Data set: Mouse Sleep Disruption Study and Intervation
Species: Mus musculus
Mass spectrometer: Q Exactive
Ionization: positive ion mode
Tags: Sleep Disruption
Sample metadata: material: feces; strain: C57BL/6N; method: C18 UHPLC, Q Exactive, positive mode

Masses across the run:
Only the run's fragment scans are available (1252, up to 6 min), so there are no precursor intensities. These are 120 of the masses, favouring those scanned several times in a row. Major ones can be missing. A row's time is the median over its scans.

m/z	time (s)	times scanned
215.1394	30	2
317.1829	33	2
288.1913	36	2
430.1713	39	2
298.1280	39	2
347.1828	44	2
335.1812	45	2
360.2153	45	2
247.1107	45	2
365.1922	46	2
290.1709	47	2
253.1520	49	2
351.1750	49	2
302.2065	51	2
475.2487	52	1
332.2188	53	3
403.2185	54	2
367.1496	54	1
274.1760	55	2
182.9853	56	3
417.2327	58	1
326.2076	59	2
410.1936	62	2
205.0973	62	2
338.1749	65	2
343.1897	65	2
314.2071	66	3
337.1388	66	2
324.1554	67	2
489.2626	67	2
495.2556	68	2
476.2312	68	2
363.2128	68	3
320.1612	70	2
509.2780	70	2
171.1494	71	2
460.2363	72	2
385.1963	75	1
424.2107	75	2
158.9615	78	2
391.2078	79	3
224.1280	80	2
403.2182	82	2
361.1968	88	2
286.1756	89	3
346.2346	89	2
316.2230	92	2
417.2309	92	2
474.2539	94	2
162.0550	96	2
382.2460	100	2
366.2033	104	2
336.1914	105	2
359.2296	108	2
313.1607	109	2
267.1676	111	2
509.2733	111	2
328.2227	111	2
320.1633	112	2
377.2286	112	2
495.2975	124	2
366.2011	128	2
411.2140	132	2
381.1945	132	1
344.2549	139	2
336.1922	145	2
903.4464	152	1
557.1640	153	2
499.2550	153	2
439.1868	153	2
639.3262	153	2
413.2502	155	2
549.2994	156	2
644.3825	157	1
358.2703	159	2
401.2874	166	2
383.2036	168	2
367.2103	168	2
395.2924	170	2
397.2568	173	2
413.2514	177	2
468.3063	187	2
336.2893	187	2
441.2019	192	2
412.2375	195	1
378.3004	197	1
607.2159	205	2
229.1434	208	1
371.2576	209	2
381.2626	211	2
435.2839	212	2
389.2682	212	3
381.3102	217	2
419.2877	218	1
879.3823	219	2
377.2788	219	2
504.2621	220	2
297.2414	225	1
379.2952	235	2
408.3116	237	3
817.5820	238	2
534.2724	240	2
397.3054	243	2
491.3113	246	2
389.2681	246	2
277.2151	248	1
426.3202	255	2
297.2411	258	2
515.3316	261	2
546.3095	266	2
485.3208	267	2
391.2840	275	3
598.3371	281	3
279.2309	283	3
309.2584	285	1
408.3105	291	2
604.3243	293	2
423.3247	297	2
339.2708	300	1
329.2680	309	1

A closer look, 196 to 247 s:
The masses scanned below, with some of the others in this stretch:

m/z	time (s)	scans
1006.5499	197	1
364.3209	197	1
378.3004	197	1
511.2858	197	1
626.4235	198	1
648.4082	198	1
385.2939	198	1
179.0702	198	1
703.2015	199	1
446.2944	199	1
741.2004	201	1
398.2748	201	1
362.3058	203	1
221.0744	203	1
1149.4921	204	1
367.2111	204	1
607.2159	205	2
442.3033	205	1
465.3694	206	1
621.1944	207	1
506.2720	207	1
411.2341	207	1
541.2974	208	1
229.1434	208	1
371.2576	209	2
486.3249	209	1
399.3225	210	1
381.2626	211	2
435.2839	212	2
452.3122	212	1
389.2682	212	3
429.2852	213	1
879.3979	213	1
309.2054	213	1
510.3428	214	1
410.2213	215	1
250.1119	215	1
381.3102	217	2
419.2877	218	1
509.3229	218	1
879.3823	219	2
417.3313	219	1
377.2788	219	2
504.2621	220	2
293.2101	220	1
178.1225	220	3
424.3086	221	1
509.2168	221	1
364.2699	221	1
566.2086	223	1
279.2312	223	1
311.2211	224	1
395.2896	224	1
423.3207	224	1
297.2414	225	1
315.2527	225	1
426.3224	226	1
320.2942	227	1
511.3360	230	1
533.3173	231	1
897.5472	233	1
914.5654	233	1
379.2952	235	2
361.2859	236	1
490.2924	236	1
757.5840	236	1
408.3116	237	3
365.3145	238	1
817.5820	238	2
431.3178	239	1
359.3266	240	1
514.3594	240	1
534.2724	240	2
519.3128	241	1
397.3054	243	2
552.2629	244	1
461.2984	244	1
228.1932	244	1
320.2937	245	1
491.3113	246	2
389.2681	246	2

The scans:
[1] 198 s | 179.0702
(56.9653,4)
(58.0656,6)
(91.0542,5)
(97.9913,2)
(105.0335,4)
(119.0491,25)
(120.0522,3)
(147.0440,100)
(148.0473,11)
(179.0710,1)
Tentatively Methyl 4-hydroxycinnamate, COC(=O)C=Cc1ccc(O)cc1 (C10H10O3, [M+H]+).
Peaks:
  179.0710 C10H11O3+ (precursor)
  147.0440 C9H7O2+ (CH4O lost)
  119.0491 C8H7O+ (C2H4O2 lost)
  91.0542 C7H7+ (C3H4O3 lost)
Candidates for C10H10O3 [M+H]+, with the chance of each:
  Methyl 4-hydroxycinnamate, COC(=O)C=Cc1ccc(O)cc1 (0.66)
  methyl (2E)-3-(3-hydroxyphenyl)acrylate, COC(=O)C=Cc1cccc(O)c1 (0.04)
  other (0.30)

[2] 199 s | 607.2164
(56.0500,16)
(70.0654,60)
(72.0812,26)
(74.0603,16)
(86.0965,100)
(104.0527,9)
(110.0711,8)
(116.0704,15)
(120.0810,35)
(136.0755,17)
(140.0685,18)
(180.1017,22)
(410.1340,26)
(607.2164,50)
Fragments with one fitting formula: 116.0704 C5H10NO2+, 86.0965 C5H12N+, 74.0603 C3H8NO+, 72.0812 C4H10N+, 70.0654 C4H8N+, 56.0500 C3H6N+. Commonly read as 86.0965 (leucine or isoleucine immonium), 70.0654 (proline immonium), though other structures fit.

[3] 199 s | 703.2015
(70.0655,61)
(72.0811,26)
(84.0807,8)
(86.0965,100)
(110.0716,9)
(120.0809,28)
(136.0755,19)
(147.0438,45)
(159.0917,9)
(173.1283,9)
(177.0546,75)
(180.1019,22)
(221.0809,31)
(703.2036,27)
Fragments with one fitting formula: 86.0965 C5H12N+, 84.0807 C5H10N+, 72.0811 C4H10N+, 70.0655 C4H8N+. Commonly read as 86.0965 (leucine or isoleucine immonium), 70.0655 (proline immonium), though other structures fit.

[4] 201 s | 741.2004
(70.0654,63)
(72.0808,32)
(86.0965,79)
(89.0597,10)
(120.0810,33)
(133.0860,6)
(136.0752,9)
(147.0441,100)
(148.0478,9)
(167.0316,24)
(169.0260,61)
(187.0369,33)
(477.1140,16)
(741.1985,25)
Fragments with one fitting formula: 89.0597 C4H9O2+, 86.0965 C5H12N+, 72.0808 C4H10N+, 70.0654 C4H8N+. Commonly read as 86.0965 (leucine or isoleucine immonium), 70.0654 (proline immonium), though other structures fit.

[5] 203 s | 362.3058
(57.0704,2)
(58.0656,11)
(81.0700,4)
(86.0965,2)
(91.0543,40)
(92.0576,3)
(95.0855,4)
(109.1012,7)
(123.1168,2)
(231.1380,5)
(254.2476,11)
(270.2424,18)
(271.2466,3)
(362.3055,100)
Tentatively C[N+](C)(CCCCCCCCCCCCCC(=O)O)Cc1ccccc1 or a related isomer (C23H40NO2, [M]+). Class: Benzene and substituted derivatives.
Peaks:
  362.3055 C23H40NO2+ (precursor)
  270.2424 C16H32NO2+ (C7H8 lost)
  254.2476 C16H32NO+ (C7H8O lost)
  123.1168 C9H15+
  109.1012 C8H13+
  95.0855 C7H11+
  91.0543 C7H7+
  86.0965 C5H12N+
  81.0700 C6H9+
  58.0656 C3H8N+
  57.0704 C4H9+
Candidates for C23H40NO2 [M]+, with the chance of each:
  C[N+](C)(CCCCCCCCCCCCCC(=O)O)Cc1ccccc1 (0.23)
  other (0.77)

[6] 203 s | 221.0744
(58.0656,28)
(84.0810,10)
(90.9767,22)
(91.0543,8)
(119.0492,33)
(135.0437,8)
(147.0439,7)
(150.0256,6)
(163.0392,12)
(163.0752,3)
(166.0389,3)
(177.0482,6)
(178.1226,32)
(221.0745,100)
Fragments with one fitting formula: 91.0543 C7H7+. Commonly read as 91.0543 (benzyl or tropylium), though other structures fit.

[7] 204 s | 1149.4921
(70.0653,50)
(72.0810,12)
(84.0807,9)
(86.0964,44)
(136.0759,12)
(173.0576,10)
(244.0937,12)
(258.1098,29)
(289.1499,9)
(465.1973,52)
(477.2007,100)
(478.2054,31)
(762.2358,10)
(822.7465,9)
Fragments with one fitting formula: 86.0964 C5H12N+, 84.0807 C5H10N+, 72.0810 C4H10N+, 70.0653 C4H8N+. Commonly read as 86.0964 (leucine or isoleucine immonium), 70.0653 (proline immonium), though other structures fit.

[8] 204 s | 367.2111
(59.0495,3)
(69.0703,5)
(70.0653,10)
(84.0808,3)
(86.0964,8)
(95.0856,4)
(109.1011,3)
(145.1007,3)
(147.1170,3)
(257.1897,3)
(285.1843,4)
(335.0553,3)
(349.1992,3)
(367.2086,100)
Precursor loses H2O to 349.1992. Fragments with one fitting formula: 147.1170 C11H15+, 109.1011 C8H13+, 95.0856 C7H11+, 86.0964 C5H12N+, 84.0808 C5H10N+, 70.0653 C4H8N+, 69.0703 C5H9+, 59.0495 C3H7O+. Commonly read as 86.0964 (leucine or isoleucine immonium), 84.0808 (lysine or pipecolate immonium), 70.0653 (proline immonium), though other structures fit.

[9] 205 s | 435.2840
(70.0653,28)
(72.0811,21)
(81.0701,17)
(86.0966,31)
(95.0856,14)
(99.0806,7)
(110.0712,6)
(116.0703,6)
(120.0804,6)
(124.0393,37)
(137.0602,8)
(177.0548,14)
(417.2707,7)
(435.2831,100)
Best ion formula, uncertain: C24H39N2O5+. A better scan would help confirm this.
Peaks:
  435.2831 C24H39N2O5+ (precursor)
  177.0548 C10H9O3+
  137.0602 C8H9O2+
  124.0393 C6H6NO2+
  116.0703 C5H10NO2+
  99.0806 C6H11O+
  95.0856 C7H11+
  86.0966 C5H12N+
  81.0701 C6H9+
  72.0811 C4H10N+
  70.0653 C4H8N+

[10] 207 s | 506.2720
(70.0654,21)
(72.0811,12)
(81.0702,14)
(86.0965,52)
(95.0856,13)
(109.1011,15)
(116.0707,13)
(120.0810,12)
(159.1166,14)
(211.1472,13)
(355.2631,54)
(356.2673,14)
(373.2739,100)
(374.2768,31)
Fragments with one fitting formula: 159.1166 C12H15+, 116.0707 C5H10NO2+, 109.1011 C8H13+, 95.0856 C7H11+, 86.0965 C5H12N+, 81.0702 C6H9+, 72.0811 C4H10N+, 70.0654 C4H8N+. Commonly read as 86.0965 (leucine or isoleucine immonium), 70.0654 (proline immonium), though other structures fit. Ranked ion formulas (unconfirmed): C25H41NNaO8+ 0.12.

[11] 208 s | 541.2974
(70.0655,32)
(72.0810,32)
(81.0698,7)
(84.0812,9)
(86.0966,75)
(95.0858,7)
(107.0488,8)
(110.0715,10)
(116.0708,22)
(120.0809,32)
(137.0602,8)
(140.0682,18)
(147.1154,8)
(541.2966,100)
Fragments with one fitting formula: 116.0708 C5H10NO2+, 95.0858 C7H11+, 86.0966 C5H12N+, 84.0812 C5H10N+, 81.0698 C6H9+, 72.0810 C4H10N+, 70.0655 C4H8N+. Commonly read as 86.0966 (leucine or isoleucine immonium), 70.0655 (proline immonium), though other structures fit.

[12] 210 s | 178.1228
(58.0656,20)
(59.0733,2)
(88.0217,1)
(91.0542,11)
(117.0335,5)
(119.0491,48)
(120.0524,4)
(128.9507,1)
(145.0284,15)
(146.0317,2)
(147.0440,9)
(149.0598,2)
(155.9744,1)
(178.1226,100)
Ion formula C11H16NO+; adduct and structure open. A better scan would help confirm this.
Peaks:
  178.1226 C11H16NO+ (precursor)
  119.0491 C8H7O+ (C3H9N lost)
  91.0542 C7H7+ (C4H9NO lost)
  58.0656 C3H8N+ (C8H8O lost)
Candidates for C11H16NO [M]+, with the chance of each:
  (2-formylphenyl)methyl-trimethylazanium, C[N+](C)(C)Cc1ccccc1C=O (0.28)
  trimethyl(phenacyl)azanium, C[N+](C)(C)CC(=O)c1ccccc1 (0.16)
  (3-formylphenyl)methyl-trimethylazanium, C[N+](C)(C)Cc1cccc(C=O)c1 (0.10)
  other (0.46)

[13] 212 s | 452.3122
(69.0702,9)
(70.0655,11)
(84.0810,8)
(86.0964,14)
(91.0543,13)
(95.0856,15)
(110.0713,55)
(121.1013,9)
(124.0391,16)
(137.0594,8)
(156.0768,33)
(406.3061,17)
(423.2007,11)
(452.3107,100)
Best ion formula, uncertain: C24H42N3O5+.
Peaks:
  452.3107 C24H42N3O5+ (precursor)
  406.3061 C23H40N3O3+ (CH2O2 lost)
  156.0768 C6H10N3O2+
  137.0594 C8H9O2+
  124.0391 C6H6NO2+
  121.1013 C9H13+
  110.0713 C5H8N3+
  95.0856 C7H11+
  91.0543 C7H7+
  86.0964 C5H12N+
  84.0810 C5H10N+
  70.0655 C4H8N+
  69.0702 C5H9+
Candidates for C24H41N3O5 [M+H]+, with the chance of each:
  O=C(O)CCCCCCCCCCCCCCCCC(=O)NC(Cc1cnc[nH]1)C(=O)O (in silico) (0.11)
  other (0.89)

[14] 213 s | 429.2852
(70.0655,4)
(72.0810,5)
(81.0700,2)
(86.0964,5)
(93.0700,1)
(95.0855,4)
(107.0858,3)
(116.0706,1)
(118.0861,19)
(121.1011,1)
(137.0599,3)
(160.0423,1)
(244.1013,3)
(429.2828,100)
Fragments with one fitting formula: 121.1011 C9H13+, 118.0861 C5H12NO2+, 116.0706 C5H10NO2+, 107.0858 C8H11+, 95.0855 C7H11+, 93.0700 C7H9+, 86.0964 C5H12N+, 81.0700 C6H9+, 72.0810 C4H10N+, 70.0655 C4H8N+. Commonly read as 86.0964 (leucine or isoleucine immonium), 70.0655 (proline immonium), though other structures fit.

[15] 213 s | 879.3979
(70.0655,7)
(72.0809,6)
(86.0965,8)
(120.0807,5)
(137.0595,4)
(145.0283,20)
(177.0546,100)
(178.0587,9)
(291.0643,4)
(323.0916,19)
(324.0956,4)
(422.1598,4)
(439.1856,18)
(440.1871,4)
Fragments with one fitting formula: 86.0965 C5H12N+, 72.0809 C4H10N+, 70.0655 C4H8N+.

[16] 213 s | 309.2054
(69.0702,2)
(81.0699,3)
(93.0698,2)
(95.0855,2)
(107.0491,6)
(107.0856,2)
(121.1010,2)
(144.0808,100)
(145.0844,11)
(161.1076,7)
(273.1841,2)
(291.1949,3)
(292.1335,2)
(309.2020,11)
Best ion formula, uncertain: C18H29O4+. A better scan would help confirm this. Some main peaks are unassigned, so the spectrum may be mixed.

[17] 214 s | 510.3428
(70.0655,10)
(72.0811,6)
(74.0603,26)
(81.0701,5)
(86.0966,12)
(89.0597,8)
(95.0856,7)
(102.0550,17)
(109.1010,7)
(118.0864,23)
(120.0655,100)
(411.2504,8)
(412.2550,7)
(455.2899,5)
Ranked ion formulas (unconfirmed): C28H48NO7+ 0.52. Under C28H48NO7+: assigned ions: 411.2504 C26H35O4+, 118.0864 C5H12NO2+, 109.1010 C8H13+, 102.0550 C4H8NO2+, 95.0856 C7H11+, 86.0966 C5H12N+, 81.0701 C6H9+, 74.0603 C3H8NO+, 72.0811 C4H10N+, 70.0655 C4H8N+. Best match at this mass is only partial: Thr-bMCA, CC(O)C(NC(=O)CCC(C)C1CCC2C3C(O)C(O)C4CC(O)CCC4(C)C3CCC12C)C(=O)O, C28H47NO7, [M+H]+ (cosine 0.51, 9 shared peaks). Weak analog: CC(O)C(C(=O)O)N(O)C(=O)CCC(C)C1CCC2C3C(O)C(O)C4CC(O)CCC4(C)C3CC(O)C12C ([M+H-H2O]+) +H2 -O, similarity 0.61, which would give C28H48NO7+.

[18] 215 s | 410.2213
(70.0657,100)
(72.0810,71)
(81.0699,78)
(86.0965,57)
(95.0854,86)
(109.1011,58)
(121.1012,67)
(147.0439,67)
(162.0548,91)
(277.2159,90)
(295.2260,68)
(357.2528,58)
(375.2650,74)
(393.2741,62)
Fragments with one fitting formula: 121.1012 C9H13+, 109.1011 C8H13+, 95.0854 C7H11+, 86.0965 C5H12N+, 81.0699 C6H9+, 72.0810 C4H10N+, 70.0657 C4H8N+. Commonly read as 86.0965 (leucine or isoleucine immonium), 70.0657 (proline immonium), though other structures fit.

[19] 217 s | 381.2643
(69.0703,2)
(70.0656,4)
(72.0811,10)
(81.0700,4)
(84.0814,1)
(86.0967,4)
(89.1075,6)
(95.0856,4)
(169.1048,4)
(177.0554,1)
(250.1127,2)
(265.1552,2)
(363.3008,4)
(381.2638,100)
Fragments with one fitting formula: 95.0856 C7H11+, 89.1075 C4H13N2+, 86.0967 C5H12N+, 84.0814 C5H10N+, 81.0700 C6H9+, 72.0811 C4H10N+, 70.0656 C4H8N+, 69.0703 C5H9+. Commonly read as 86.0967 (leucine or isoleucine immonium), 70.0656 (proline immonium), though other structures fit.

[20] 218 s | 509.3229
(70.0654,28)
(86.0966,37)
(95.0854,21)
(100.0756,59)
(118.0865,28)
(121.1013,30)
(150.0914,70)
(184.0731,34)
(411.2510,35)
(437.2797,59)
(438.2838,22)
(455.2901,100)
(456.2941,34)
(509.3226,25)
Precursor loses 3 H2O to 455.2901. Fragments with one fitting formula: 121.1013 C9H13+, 118.0865 C5H12NO2+, 95.0854 C7H11+, 86.0966 C5H12N+, 70.0654 C4H8N+. Commonly read as 70.0654 (proline immonium), though other structures fit. Ranked ion formulas (unconfirmed): C27H45N2O7+ 0.17.

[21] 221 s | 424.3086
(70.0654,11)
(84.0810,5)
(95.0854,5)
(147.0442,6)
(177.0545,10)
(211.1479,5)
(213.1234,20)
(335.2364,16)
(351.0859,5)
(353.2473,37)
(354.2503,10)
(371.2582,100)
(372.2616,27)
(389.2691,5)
C24H42NO5+; most likely C24H38O5 as [M+NH4]+. No structure assigned. Class: Steroids and steroid derivatives. A better scan would help confirm this.
Peaks:
  389.2691 C24H37O4+ (H2O + NH3 lost)
  371.2582 C24H35O3+ (2 H2O + NH3 lost)
  353.2473 C24H33O2+
  335.2364 C24H31O+
  211.1479 C16H19+
  177.0545 C10H9O3+
  147.0442 C9H7O2+
  95.0854 C7H11+
Candidates for C24H38O5 [M+NH4]+, with the chance of each:
  7-Ketodeoxycholic acid, CC(CCC(=O)O)C1CCC2C3C(=O)CC4CC(O)CCC4(C)C3CC(O)C12C (0.10)
  CC(CCC(=O)O)C1CCC2C3C(O)CC4CC(O)CCC4(C)C3C(=O)CC12C (0.03)
  other (0.87)

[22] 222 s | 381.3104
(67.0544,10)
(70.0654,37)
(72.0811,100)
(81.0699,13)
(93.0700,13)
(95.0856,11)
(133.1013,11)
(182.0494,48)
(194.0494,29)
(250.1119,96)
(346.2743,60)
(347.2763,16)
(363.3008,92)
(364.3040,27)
C22H41N2O3+; most likely C22H40N2O3 as [M+H]+. No structure assigned. A better scan would help confirm this.
Peaks:
  363.3008 C22H39N2O2+ (H2O lost)
  346.2743 C22H36NO2+ (H2O + NH3 lost)
  133.1013 C10H13+
  95.0856 C7H11+
  93.0700 C7H9+
  81.0699 C6H9+
  72.0811 C4H10N+
  70.0654 C4H8N+
  67.0544 C5H7+

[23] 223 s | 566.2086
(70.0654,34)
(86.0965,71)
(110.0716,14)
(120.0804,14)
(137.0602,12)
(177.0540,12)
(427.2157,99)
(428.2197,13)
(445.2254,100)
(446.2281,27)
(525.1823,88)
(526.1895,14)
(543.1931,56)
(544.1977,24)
Fragments with one fitting formula: 86.0965 C5H12N+, 70.0654 C4H8N+. Commonly read as 86.0965 (leucine or isoleucine immonium), 70.0654 (proline immonium), though other structures fit.

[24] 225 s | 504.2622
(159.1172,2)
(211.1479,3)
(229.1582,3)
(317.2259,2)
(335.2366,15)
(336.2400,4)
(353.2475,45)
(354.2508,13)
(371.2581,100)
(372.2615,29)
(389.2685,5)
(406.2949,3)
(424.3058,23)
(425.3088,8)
Best ion formula, uncertain: C24H42NO8S+.

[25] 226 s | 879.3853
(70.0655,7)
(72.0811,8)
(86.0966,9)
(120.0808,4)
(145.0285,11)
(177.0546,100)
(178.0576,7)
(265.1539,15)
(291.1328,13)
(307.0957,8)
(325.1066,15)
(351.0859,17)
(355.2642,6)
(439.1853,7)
Best ion formula, uncertain: C48H55N4O12+.
Peaks:
  355.2642 C24H35O2+
  291.1328 C15H19N2O4+
  265.1539 C14H21N2O3+
  177.0546 C10H9O3+
  145.0285 C9H5O2+
  86.0966 C5H12N+
  72.0811 C4H10N+
  70.0655 C4H8N+

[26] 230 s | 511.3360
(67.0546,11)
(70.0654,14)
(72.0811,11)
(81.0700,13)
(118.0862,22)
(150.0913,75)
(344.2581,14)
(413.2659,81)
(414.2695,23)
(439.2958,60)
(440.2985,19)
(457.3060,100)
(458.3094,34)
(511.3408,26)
C27H47N2O7+; most likely C27H46N2O7 as [M+H]+. No structure assigned. A better scan would help confirm this.
Peaks:
  511.3408 C27H47N2O7+ (precursor)
  457.3060 C27H41N2O4+ (3 H2O lost)
  439.2958 C27H39N2O3+
  344.2581 C22H34NO2+ (C5H13NO5 lost)
  150.0913 C9H12NO+
  118.0862 C5H12NO2+
  81.0700 C6H9+
  72.0811 C4H10N+
  70.0654 C4H8N+
  67.0546 C5H7+

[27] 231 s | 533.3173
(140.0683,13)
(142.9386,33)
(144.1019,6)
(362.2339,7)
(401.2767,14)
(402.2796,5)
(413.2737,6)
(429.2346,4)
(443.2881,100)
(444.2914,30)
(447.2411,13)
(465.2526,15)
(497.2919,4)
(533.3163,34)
Comes out with scan 26, and together they fit one molecule, C27H46N2O7, as [M+H]+ there and [M+Na]+ here. So this ion is probably C27H46N2NaO7+.
Peaks:
  533.3163 C27H46N2NaO7+ (precursor)
  401.2767 C22H38N2NaO3+ (C5H8O4 lost)
  362.2339 C21H32NO4+ (C6H14NNaO3 lost)
  144.1019 C7H14NO2+
  140.0683 C5H11NNaO2+

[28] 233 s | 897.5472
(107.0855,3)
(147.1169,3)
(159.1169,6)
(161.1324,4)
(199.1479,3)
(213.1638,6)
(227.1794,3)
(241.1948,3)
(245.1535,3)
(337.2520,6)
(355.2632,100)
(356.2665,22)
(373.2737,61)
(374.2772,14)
Best ion formula, uncertain: C48H78N2NaO12+. This ion alone may not settle the call.
Peaks:
  213.1638 C16H21+
  159.1169 C12H15+

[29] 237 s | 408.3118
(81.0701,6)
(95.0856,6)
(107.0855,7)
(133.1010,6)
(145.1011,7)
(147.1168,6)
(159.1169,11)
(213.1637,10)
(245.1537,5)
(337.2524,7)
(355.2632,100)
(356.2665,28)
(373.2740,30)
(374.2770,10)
Tentatively 7alpha-hydroxy-3-oxo-5beta-cholan-24-oate, CC(CCC(=O)O)C1CCC2C3C(O)CC4CC(=O)CCC4(C)C3CCC12C or a related isomer (C24H38O4, [M+NH4]+). Class: Steroids and steroid derivatives.
Peaks:
  373.2740 C24H37O3+ (H2O + NH3 lost)
  355.2632 C24H35O2+ (2 H2O + NH3 lost)
  337.2524 C24H33O+
  213.1637 C16H21+
  159.1169 C12H15+
  147.1168 C11H15+
  145.1011 C11H13+
  133.1010 C10H13+
  107.0855 C8H11+
  95.0856 C7H11+
  81.0701 C6H9+

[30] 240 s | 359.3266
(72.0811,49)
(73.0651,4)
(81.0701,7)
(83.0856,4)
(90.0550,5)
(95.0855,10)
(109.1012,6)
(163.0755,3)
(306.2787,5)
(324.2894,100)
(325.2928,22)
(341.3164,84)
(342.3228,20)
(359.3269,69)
C20H43N2O3+; most likely C20H42N2O3 as [M+H]+. No structure assigned.
Peaks:
  359.3269 C20H43N2O3+ (precursor)
  341.3164 C20H41N2O2+ (H2O lost)
  324.2894 C20H38NO2+ (H2O + NH3 lost)
  306.2787 C20H36NO+ (2 H2O + NH3 lost)
  109.1012 C8H13+
  95.0855 C7H11+
  90.0550 C3H8NO2+
  83.0856 C6H11+
  81.0701 C6H9+
  73.0651 C4H9O+
  72.0811 C4H10N+
Candidates for C20H42N2O3 [M+H]+, with the chance of each:
  NCCCCNC(=O)CCCCCCCCC(O)CCCCCCO (in silico) (0.09)
  NCCCCNC(=O)CCCCCCCC(O)CCCCCCCO (in silico) (0.07)
  other (0.84)

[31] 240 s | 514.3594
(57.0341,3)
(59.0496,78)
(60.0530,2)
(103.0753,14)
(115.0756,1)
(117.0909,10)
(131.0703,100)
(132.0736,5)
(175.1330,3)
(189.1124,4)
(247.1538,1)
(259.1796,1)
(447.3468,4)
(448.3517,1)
C24H52NO10+; most likely C24H48O10 as [M+NH4]+. No structure assigned.
Peaks:
  189.1124 C9H17O4+
  131.0703 C6H11O3+
  117.0909 C6H13O2+
  103.0753 C5H11O2+
  59.0496 C3H7O+
Candidates for C24H48O10 [M+NH4]+, with the chance of each:
  CC(O)COC(C)COC(C)COC(C)COC(C)COC(C)COC(C)COC(C)C(=O)O (in silico) (0.16)
  CC(O)COC(C)COC(C)COC(C)C(=O)OC(C)COC(C)COC(C)COC(C)CO (0.08)
  CC(O)COC(C)COC(C)COC(C)COC(C)COC(C)COC(C)COCCC(=O)O (0.04)
  other (0.72)

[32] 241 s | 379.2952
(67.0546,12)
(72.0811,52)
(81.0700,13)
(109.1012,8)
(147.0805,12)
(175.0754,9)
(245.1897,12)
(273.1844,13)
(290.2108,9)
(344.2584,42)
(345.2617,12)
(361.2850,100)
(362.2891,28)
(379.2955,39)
Ion formula C22H39N2O3+; adduct and structure open.
Peaks:
  379.2955 C22H39N2O3+ (precursor)
  361.2850 C22H37N2O2+ (H2O lost)
  344.2584 C22H34NO2+ (H2O + NH3 lost)
  290.2108 C18H28NO2+ (C4H11NO lost)
  245.1897 C17H25O+ (C5H14N2O2 lost)
  175.0754 C11H11O2+
  147.0805 C10H11O+
  109.1012 C8H13+
  81.0700 C6H9+
  72.0811 C4H10N+
  67.0546 C5H7+

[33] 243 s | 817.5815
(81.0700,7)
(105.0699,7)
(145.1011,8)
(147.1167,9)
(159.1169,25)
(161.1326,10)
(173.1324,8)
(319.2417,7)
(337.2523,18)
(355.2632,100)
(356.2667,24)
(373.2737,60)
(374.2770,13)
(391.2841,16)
Ion formula C48H81O10+; adduct and structure open.
Peaks:
  391.2841 C24H39O4+
  373.2737 C24H37O3+
  355.2632 C24H35O2+
  337.2523 C24H33O+
  319.2417 C24H31+
  173.1324 C13H17+
  161.1326 C12H17+
  159.1169 C12H15+
  147.1167 C11H15+
  145.1011 C11H13+
  105.0699 C8H9+
  81.0700 C6H9+

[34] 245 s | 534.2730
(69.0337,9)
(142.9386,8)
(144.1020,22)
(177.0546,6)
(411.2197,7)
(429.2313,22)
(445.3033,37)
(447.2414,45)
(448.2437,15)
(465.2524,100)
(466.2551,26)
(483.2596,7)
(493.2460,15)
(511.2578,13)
Ranked ion formulas (unconfirmed): C25H44NO9S+ 0.37.

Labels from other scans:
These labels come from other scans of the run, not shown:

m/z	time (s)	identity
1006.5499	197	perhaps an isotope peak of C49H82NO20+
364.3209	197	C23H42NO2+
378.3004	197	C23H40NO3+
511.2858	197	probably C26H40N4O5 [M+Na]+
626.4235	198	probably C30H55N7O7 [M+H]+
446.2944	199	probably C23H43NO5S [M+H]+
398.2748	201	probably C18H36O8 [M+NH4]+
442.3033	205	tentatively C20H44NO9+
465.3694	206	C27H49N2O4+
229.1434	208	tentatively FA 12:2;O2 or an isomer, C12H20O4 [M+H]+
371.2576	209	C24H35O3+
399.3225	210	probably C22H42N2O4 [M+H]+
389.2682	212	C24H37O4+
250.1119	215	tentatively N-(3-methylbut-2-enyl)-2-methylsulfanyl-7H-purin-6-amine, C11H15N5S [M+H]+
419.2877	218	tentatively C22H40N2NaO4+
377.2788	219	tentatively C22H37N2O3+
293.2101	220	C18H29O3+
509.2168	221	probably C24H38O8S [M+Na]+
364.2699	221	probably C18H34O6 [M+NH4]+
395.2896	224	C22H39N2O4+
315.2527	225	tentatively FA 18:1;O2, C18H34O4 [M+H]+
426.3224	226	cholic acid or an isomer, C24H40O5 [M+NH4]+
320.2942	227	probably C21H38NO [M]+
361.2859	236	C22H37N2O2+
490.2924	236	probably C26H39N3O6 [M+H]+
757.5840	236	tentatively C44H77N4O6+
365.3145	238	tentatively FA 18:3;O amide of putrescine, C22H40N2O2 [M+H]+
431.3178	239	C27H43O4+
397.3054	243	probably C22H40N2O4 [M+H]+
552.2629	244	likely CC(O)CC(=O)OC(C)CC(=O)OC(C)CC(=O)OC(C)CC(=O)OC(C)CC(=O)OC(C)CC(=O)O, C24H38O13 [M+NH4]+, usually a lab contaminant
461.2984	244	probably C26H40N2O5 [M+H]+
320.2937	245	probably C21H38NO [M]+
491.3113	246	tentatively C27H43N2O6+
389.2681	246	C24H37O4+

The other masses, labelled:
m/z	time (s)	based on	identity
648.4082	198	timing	probably [M+Na]+ of the molecule that gives 626.4235 (C30H55N7O7)
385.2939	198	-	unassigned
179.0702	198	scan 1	tentatively Methyl 4-hydroxycinnamate, C10H10O3 [M+H]+
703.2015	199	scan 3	unassigned
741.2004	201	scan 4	unassigned
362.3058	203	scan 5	tentatively C[N+](C)(CCCCCCCCCCCCCC(=O)O)Cc1ccccc1 or an isomer, C23H40NO2 [M]+
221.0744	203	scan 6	unassigned
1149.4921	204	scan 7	unassigned
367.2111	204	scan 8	unassigned
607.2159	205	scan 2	unassigned
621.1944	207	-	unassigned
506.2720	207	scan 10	unassigned
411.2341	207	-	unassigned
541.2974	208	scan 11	unassigned
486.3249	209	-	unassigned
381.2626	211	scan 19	unassigned
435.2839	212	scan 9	tentatively C24H39N2O5+
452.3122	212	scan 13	tentatively C24H42N3O5+
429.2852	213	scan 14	unassigned
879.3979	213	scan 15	unassigned
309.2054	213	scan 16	tentatively C18H29O4+ (the spectrum may be mixed)
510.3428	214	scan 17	unassigned
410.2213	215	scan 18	unassigned
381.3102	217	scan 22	probably C22H40N2O3 [M+H]+
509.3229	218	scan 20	unassigned
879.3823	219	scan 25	tentatively C48H55N4O12+
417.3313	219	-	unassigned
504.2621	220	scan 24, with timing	probably [M+NH4]+ of the molecule that gives 509.2168 (C24H38O8S)
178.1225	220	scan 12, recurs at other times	probably C11H16NO+ (perhaps background, or a peak's tail)
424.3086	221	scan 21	probably C24H38O5 [M+NH4]+
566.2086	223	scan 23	unassigned
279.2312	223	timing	probably [M+H-2H2O]+ of the molecule that gives 315.2527 (tentatively FA 18:1;O2)
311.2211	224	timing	probably [M+H-2H2O]+ of the molecule that gives 364.2699 (C18H34O6)
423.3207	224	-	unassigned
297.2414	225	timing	probably [M+H-H2O]+ of the molecule that gives 315.2527 (tentatively FA 18:1;O2)
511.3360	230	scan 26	probably C27H46N2O7 [M+H]+
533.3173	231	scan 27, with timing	probably [M+Na]+ of the molecule that gives 511.3360 (C27H46N2O7)
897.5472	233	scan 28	tentatively C48H78N2NaO12+
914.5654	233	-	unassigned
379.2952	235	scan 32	C22H39N2O3+
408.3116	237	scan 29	tentatively 7alpha-hydroxy-3-oxo-5beta-cholan-24-oate or an isomer, C24H38O4 [M+NH4]+
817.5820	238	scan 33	C48H81O10+
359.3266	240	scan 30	probably C20H42N2O3 [M+H]+
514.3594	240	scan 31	probably C24H48O10 [M+NH4]+
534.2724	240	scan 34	unassigned
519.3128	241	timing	probably [M+Na]+ of the molecule that gives 514.3594 (C24H48O10)
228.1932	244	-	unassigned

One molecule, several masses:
- At 198 s, 2 masses probably come from one molecule, C30H55N7O7: 626.4235 [M+H]+ and 648.4082 [M+Na]+.
- At 221 s, 2 masses probably come from one molecule, C24H38O8S: 509.2168 [M+Na]+ and 504.2621 [M+NH4]+.
- At 221 s, 2 masses probably come from one molecule, C18H34O6: 364.2699 [M+NH4]+ and 311.2211 [M+H-2H2O]+.
- At 225 s, 3 masses probably come from one molecule, tentatively FA 18:1;O2 (C18H34O4): 315.2527 [M+H]+, 297.2414 [M+H-H2O]+ and 279.2312 [M+H-2H2O]+.
- At 230 s, 2 masses probably come from one molecule, C27H46N2O7: 511.3360 [M+H]+ and 533.3173 [M+Na]+.
- At 240 s, 2 masses probably come from one molecule, C24H48O10: 514.3594 [M+NH4]+ and 519.3128 [M+Na]+.